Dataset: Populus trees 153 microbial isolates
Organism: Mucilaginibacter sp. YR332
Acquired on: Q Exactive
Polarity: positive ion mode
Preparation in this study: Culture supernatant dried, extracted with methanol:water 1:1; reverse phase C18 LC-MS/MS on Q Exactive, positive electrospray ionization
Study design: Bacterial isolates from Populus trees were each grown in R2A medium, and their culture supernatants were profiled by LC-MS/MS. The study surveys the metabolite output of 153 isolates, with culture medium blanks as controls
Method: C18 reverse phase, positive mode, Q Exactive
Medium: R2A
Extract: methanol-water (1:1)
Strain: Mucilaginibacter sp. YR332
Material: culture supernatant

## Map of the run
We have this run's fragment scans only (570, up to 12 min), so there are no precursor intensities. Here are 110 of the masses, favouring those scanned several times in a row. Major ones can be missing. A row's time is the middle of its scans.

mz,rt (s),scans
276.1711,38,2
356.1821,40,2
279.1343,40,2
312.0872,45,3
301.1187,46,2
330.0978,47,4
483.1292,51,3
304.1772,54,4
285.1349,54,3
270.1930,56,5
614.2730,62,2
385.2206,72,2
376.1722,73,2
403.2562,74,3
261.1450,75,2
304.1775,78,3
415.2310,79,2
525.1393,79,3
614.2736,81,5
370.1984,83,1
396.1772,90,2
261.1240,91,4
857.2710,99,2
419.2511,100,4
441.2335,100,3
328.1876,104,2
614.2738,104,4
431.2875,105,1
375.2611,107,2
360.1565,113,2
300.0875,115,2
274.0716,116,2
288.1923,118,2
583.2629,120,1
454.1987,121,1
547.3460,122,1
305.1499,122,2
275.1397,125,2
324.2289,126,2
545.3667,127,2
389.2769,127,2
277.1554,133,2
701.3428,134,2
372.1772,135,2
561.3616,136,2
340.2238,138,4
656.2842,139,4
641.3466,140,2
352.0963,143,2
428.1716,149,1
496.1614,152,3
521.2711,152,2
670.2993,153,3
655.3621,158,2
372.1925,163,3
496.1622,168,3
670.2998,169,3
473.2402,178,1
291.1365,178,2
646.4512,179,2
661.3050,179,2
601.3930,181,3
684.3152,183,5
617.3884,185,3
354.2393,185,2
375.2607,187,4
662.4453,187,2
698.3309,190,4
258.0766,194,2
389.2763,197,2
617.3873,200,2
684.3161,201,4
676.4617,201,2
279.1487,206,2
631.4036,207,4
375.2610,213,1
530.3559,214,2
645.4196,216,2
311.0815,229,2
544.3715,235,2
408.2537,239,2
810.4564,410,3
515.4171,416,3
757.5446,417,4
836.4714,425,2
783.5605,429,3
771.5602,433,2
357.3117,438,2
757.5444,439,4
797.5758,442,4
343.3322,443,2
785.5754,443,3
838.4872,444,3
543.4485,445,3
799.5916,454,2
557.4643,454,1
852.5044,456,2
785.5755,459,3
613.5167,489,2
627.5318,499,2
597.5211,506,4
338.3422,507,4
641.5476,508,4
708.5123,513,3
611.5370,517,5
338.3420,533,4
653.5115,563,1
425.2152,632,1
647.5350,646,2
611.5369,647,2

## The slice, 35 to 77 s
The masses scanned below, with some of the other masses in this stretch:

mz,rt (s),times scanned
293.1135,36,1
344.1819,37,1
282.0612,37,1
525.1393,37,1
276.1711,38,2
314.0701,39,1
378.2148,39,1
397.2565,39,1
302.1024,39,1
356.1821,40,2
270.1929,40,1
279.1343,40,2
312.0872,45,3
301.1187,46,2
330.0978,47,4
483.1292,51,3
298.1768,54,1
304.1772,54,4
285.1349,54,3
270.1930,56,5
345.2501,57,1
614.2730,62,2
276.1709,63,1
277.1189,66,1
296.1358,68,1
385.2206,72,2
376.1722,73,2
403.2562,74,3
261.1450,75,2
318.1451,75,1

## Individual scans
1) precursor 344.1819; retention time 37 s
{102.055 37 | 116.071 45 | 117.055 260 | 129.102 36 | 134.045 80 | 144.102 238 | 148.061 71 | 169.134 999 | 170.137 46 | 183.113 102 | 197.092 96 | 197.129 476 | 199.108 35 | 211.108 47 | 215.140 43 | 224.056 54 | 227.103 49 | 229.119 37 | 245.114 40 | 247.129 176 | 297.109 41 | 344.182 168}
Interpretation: [M+H]+ of C15H25N3O6; a weak lead is Pro-Val-Glu, CC(C)C(NC(=O)C1CCCN1)C(=O)NC(CCC(=O)O)C(=O)O or something close to it. Confidence 0.51.
Peaks: 116.071: C5H10NO2+; 117.055: C5H9O3+; 134.045: C4H8NO4+; 144.102: C7H14NO2+; 148.061: C5H10NO4+; 169.134: C9H17N2O+; 183.113: C9H15N2O2+; 197.092: C9H13N2O3+; 197.129: C10H17N2O2+; 211.108: C10H15N2O3+; 215.140: C10H19N2O3+; 227.103: C10H15N2O4+; 245.114: C10H17N2O5+ (C5H9NO lost); 247.129: C10H19N2O5+ (C5H7NO lost); 344.182: precursor

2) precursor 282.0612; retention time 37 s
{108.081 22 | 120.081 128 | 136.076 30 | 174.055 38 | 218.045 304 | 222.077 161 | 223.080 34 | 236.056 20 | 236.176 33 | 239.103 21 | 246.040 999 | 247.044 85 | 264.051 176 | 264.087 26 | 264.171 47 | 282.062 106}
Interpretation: C12H12NO7+; most likely C12H11NO7 as [M+H]+. No structure assigned. Confidence 0.96.
Peaks: 120.081: C8H10N+; 218.045: C11H8NO4+ (CH2O2 + H2O lost); 246.040: C12H8NO5+ (2 H2O lost); 264.051: C12H10NO6+ (H2O lost); 282.062: precursor

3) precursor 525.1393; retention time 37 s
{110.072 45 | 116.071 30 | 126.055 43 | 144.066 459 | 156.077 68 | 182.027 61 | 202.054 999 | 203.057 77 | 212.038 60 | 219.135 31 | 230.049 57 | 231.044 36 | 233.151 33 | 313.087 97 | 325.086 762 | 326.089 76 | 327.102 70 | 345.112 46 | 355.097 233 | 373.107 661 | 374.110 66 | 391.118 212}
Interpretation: Fragments with one fitting formula: 156.077 C6H10N3O2+, 144.066 C6H10NO3+.

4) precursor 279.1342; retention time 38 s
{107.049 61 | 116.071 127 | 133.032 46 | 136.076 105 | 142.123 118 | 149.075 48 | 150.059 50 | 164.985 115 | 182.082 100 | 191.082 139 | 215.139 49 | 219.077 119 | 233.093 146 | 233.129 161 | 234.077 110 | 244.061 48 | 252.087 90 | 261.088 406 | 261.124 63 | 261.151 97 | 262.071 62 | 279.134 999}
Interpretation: The ion is C14H19N2O4+. Confidence 0.99.
Peaks: 107.049: C7H7O+; 116.071: C5H10NO2+; 136.076: C8H10NO+; 142.123: C8H16NO+; 182.082: C9H12NO3+ (C5H7NO lost); 191.082: C10H11N2O2+ (C4H8O2 lost); 219.077: C11H11N2O3+ (C3H8O lost); 233.093: C12H13N2O3+ (C2H6O lost); 233.129: C13H17N2O2+ (CH2O2 lost); 234.077: C12H12NO4+ (C2H7N lost); 261.124: C14H17N2O3+ (H2O lost); 279.134: precursor

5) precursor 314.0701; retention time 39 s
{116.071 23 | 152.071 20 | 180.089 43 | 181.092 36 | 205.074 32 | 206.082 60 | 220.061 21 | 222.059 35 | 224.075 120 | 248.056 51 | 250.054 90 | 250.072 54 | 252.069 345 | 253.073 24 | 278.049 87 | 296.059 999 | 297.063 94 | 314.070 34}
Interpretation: Losses from the precursor: H2O to 296.059. Candidate ion formulas, none certain: C13H16NO6S+ 0.76. The first would be C13H15NO6S as [M+H]+. Assuming C13H16NO6S+: fragment formulas: 296.059 C13H14NO5S+, 278.049 C13H12NO4S+, 252.069 C12H14NO3S+, 250.072 C12H12NO5+, 250.054 C12H12NO3S+, 248.056 C12H10NO5+, 224.075 C11H14NO2S+, 206.082 C11H12NO3+.

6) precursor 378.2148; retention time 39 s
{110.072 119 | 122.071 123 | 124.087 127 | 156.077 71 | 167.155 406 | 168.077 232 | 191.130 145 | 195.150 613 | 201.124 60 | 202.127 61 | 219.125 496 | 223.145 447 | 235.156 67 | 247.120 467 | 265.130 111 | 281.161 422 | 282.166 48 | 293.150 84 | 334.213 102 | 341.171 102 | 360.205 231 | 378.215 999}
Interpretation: Tentative composition C18H28N5O4+. Confidence 0.89.
Peaks: 110.072: C5H8N3+; 122.071: C6H8N3+; 124.087: C6H10N3+; 156.077: C6H10N3O2+; 167.155: C10H19N2+; 168.077: C7H10N3O2+; 191.130: C10H15N4+; 195.150: C11H19N2O+; 201.124: C9H17N2O3+; 219.125: C11H15N4O+; 223.145: C12H19N2O2+; 235.156: C12H19N4O+; 247.120: C12H15N4O2+; 265.130: C12H17N4O3+; 281.161: C13H21N4O3+ (C5H7NO lost); 293.150: C15H21N2O4+ (C3H7N3 lost); 360.205: C18H26N5O3+ (H2O lost); 378.215: precursor

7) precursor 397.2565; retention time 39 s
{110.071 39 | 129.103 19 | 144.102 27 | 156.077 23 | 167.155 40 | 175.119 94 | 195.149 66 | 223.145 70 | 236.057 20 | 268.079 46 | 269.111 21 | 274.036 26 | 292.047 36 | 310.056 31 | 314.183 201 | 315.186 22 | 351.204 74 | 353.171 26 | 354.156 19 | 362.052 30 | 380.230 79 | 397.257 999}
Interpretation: Tentative composition C18H33N6O4+. Confidence 0.65.
Peaks: 110.071: C5H8N3+; 129.103: C6H13N2O+; 144.102: C7H14NO2+; 156.077: C6H10N3O2+; 167.155: C10H19N2+; 175.119: C6H15N4O2+; 195.149: C11H19N2O+; 223.145: C12H19N2O2+; 269.111: C10H15N5O4+•; 314.183: C13H24N5O4+ (C5H9N lost); 351.204: C17H27N4O4+ (CH6N2 lost); 380.230: C18H30N5O4+ (NH3 lost); 397.257: precursor

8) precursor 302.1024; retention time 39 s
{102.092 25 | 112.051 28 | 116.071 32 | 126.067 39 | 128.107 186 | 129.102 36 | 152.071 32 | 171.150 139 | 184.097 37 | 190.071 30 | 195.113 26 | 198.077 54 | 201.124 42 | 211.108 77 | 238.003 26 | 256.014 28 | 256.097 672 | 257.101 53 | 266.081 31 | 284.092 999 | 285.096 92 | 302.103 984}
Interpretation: C16H16NO5+; most likely C16H15NO5 as [M+H]+. No structure assigned. Confidence 0.89.
Peaks: 198.077: C9H12NO4+; 256.097: C15H14NO3+ (CH2O2 lost); 284.092: C16H14NO4+ (H2O lost); 302.103: precursor

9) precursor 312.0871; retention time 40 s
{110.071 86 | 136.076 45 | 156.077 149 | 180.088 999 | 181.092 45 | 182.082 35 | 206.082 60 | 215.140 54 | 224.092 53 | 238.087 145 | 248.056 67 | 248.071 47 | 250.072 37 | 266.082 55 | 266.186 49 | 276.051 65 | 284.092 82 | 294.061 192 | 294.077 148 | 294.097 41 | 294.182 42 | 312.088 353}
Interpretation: The ion is C17H14NO5+. This ion alone may not settle the call.

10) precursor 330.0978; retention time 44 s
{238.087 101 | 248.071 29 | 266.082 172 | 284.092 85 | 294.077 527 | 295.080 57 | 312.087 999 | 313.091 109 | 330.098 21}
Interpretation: C17H16NO6+; most likely C17H15NO6 as [M+H]+. No structure assigned. Confidence 0.87.
Peaks: 238.087: C15H12NO2+ (C2H4O4 lost); 266.082: C16H12NO3+ (CH2O2 + H2O lost); 284.092: C16H14NO4+ (CH2O2 lost); 294.077: C17H12NO4+ (2 H2O lost); 312.087: C17H14NO5+ (H2O lost); 330.098: precursor

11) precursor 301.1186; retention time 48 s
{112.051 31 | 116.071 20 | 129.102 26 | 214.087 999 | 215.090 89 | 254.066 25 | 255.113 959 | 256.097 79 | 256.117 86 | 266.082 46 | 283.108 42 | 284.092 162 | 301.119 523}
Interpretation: The ion is C16H17N2O4+. Confidence 0.98.
Peaks: 214.087: C13H12NO2+ (C3H5NO2 lost); 255.113: C15H15N2O2+ (CH2O2 lost); 256.097: C15H14NO3+ (CH3NO lost); 266.082: C16H12NO3+ (H2O + NH3 lost); 283.108: C16H15N2O3+ (H2O lost); 284.092: C16H14NO4+ (NH3 lost); 301.119: precursor

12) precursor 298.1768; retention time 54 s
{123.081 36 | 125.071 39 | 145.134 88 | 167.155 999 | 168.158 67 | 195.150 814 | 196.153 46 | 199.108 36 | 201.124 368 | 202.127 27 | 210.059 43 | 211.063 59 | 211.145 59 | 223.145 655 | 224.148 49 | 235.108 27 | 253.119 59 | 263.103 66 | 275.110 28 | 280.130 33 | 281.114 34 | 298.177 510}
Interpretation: Tentative composition C14H24N3O4+. Confidence 0.52.
Peaks: 145.134: C7H17N2O+; 167.155: C10H19N2+; 195.150: C11H19N2O+; 201.124: C9H17N2O3+ (C5H7NO lost); 211.145: C11H19N2O2+ (C3H5NO2 lost); 223.145: C12H19N2O2+ (C2H5NO2 lost); 253.119: C12H17N2O4+ (C2H7N lost); 298.177: precursor

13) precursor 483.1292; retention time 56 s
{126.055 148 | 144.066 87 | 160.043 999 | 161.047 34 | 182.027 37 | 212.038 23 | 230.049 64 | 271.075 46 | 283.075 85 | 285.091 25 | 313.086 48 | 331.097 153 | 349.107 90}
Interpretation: Fragments with one fitting formula: 144.066 C6H10NO3+, 126.055 C6H8NO2+.

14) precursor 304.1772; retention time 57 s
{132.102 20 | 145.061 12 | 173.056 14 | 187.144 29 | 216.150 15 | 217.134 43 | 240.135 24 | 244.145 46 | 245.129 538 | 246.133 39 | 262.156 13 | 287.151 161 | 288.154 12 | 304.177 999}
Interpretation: [M+H]+ of C15H21N5O2; a weak lead is N=C(N)NCCCC1NC(=O)C(Cc2ccccc2)NC1=O or something close to it. Confidence 0.65. Likely class: Carboxylic acids and derivatives.
Peaks: 187.144: C9H19N2O2+; 217.134: C13H17N2O+ (C2H5N3O lost); 244.145: C14H18N3O+ (CH4N2O lost); 245.129: C14H17N2O2+ (CH5N3 lost); 287.151: C15H19N4O2+ (NH3 lost); 304.177: precursor

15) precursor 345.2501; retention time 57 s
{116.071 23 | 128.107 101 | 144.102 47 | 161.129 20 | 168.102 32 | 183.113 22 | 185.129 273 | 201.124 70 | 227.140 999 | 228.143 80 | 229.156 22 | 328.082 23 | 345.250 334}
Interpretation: C16H33N4O4+; most likely C16H32N4O4 as [M+H]+. No structure assigned. Confidence 0.96.
Peaks: 128.107: C7H14NO+; 144.102: C7H14NO2+; 185.129: C9H17N2O2+; 201.124: C9H17N2O3+; 227.140: C11H19N2O3+; 345.250: precursor
Structure candidates for C16H32N4O4 [M+H]+, most likely first: CC(=O)NCCCCCNC(=O)CCC(=O)N(O)CCCCCN (in silico) 0.19; other 0.81

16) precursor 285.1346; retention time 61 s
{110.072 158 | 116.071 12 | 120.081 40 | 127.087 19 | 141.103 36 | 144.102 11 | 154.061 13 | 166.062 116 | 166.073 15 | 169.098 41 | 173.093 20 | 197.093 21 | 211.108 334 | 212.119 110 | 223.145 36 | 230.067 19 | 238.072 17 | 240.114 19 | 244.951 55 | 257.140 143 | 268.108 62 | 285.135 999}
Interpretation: Tentative composition C15H17N4O2+. Confidence 0.55.
Peaks: 110.072: C5H8N3+; 120.081: C8H10N+; 127.087: C6H11N2O+; 141.103: C7H13N2O+; 166.062: C7H8N3O2+; 169.098: C8H13N2O2+; 212.119: C13H14N3+ (C2H3NO2 lost); 240.114: C14H14N3O+ (CH3NO lost); 257.140: C14H17N4O+ (CO lost); 268.108: C15H14N3O2+ (NH3 lost); 285.135: precursor
Structure candidates, most likely first: CYCLO(-HIS-PHE), O=C1NC(Cc2cnc[nH]2)C(=O)NC1Cc1ccccc1 as [M+H]+ 0.27; Phe-his, NC(Cc1ccccc1)C(=O)NC(Cc1cnc[nH]1)C(=O)O as [M+H-H2O]+ 0.09; other 0.64

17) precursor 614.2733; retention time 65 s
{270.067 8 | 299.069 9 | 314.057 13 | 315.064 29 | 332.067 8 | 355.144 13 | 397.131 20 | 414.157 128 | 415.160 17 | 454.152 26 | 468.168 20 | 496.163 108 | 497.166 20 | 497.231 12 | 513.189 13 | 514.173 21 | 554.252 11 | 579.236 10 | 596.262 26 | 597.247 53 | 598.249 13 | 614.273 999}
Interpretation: Losses from the precursor: NH3 to 597.247, H2O to 596.262.

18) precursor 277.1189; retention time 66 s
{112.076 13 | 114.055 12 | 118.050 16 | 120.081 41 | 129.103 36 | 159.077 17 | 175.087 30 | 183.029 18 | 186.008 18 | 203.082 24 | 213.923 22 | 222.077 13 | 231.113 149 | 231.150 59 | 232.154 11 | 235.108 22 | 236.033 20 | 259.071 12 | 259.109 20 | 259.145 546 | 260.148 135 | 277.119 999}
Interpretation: The ion is C14H17N2O4+.

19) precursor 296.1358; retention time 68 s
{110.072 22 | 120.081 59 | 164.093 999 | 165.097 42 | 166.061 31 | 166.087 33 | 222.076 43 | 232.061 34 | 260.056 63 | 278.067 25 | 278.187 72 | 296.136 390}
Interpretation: C12H18N5O4+; most likely C12H17N5O4 as [M+H]+. No structure assigned. Confidence 0.94.
Peaks: 120.081: C8H10N+; 164.093: C7H10N5+; 296.136: precursor
Structure candidates for C12H17N5O4 [M+H]+, most likely first: N6,N6-Dimethyladenosine, CN(C)c1ncnc2c1ncn2C1OC(CO)C(O)C1O 0.16; n6-ethyladenosine, CCNc1ncnc2c1ncn2C1OC(CO)C(O)C1O 0.03; other 0.81

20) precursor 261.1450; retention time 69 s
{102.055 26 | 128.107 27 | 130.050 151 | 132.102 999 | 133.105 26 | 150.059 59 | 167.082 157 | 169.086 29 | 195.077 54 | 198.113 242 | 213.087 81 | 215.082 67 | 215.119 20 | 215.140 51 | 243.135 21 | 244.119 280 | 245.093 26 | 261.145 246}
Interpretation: [M+H]+ of C11H20N2O5; probably gamma-Glutamylleucine, CC(C)CC(NC(=O)CCC(N)C(=O)O)C(=O)O or a near isomer. Confidence 0.72.
Peaks: 130.050: C5H8NO3+; 132.102: C6H14NO2+; 167.082: C8H11N2O2+; 195.077: C9H11N2O3+; 198.113: C10H16NO3+ (CH5NO2 lost); 213.087: C9H13N2O4+; 215.140: C10H19N2O3+ (CH2O2 lost); 244.119: C11H18NO5+ (NH3 lost); 261.145: precursor
Structure candidates for C11H20N2O5 [M+H]+, most likely first: gamma-Glutamylleucine, CC(C)CC(NC(=O)CCC(N)C(=O)O)C(=O)O 0.28; gamma-Glu-Ile, CCC(C)C(NC(=O)CCC(N)C(=O)O)C(=O)O 0.09; other 0.63

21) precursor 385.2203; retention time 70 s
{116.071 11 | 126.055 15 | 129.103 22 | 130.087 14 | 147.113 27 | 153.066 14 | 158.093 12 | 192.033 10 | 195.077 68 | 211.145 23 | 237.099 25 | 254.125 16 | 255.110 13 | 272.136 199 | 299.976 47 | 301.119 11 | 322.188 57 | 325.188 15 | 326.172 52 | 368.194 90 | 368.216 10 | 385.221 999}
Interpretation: Losses from the precursor: NH3 to 368.194. Fragments with one fitting formula: 158.093 C6H12N3O2+, 153.066 C7H9N2O2+, 147.113 C6H15N2O2+, 130.087 C6H12NO2+, 129.103 C6H13N2O+, 126.055 C6H8NO2+, 116.071 C5H10NO2+.

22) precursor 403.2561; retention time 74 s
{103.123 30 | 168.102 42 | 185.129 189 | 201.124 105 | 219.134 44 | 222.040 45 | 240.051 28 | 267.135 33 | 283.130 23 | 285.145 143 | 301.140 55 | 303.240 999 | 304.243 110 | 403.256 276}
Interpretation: C18H35N4O6+; most likely C18H34N4O6 as [M+H]+. No structure assigned. Confidence 0.87. Likely class: Fatty Acyls.
Peaks: 168.102: C9H14NO2+; 185.129: C9H17N2O2+; 201.124: C9H17N2O3+; 219.134: C9H19N2O4+; 285.145: C13H21N2O5+; 301.140: C13H21N2O6+; 303.240: C14H31N4O3+; 403.256: precursor
Structure candidates for C18H34N4O6 [M+H]+, most likely first: NCCCCCNC(=O)CCC(=O)NCCCCCN(O)C(=O)CCC(=O)O (in silico) 0.05; NCCCCCN(O)C(=O)CCC(=O)NCCCCCN(O)C(=O)CCC=O 0.04; NCCCCCNC(=O)CCC(=O)N(O)CCCCCNC(=O)CCC(=O)O (in silico) 0.04; other 0.87

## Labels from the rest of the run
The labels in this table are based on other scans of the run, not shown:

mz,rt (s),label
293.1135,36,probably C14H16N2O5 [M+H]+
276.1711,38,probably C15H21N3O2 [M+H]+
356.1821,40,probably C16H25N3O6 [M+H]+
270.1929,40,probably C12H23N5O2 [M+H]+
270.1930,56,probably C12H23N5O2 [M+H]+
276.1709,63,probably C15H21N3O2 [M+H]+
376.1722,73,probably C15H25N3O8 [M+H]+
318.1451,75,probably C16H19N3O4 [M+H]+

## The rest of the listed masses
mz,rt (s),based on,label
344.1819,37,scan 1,"tentatively Pro-Val-Glu or an isomer, C15H25N3O6 [M+H]+"
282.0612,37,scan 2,probably C12H11NO7 [M+H]+
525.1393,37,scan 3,unlabelled
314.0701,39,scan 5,unlabelled
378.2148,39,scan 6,tentatively C18H28N5O4+
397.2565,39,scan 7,tentatively C18H33N6O4+
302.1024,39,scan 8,probably C16H15NO5 [M+H]+
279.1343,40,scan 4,C14H19N2O4+
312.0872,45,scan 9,probably C17H14NO5+
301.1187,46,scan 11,C16H17N2O4+
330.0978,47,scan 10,probably C17H15NO6 [M+H]+
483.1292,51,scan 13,unlabelled
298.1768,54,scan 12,tentatively C14H24N3O4+
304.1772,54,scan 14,"tentatively N=C(N)NCCCC1NC(=O)C(Cc2ccccc2)NC1=O or an isomer, C15H21N5O2 [M+H]+"
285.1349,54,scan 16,tentatively C15H17N4O2+
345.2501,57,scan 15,probably C16H32N4O4 [M+H]+
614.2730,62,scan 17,unlabelled
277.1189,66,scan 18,probably C14H17N2O4+
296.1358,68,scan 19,probably C12H17N5O4 [M+H]+
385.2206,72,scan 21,unlabelled
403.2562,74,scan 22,probably C18H34N4O6 [M+H]+
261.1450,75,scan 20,"likely gamma-Glutamylleucine or an isomer, C11H20N2O5 [M+H]+"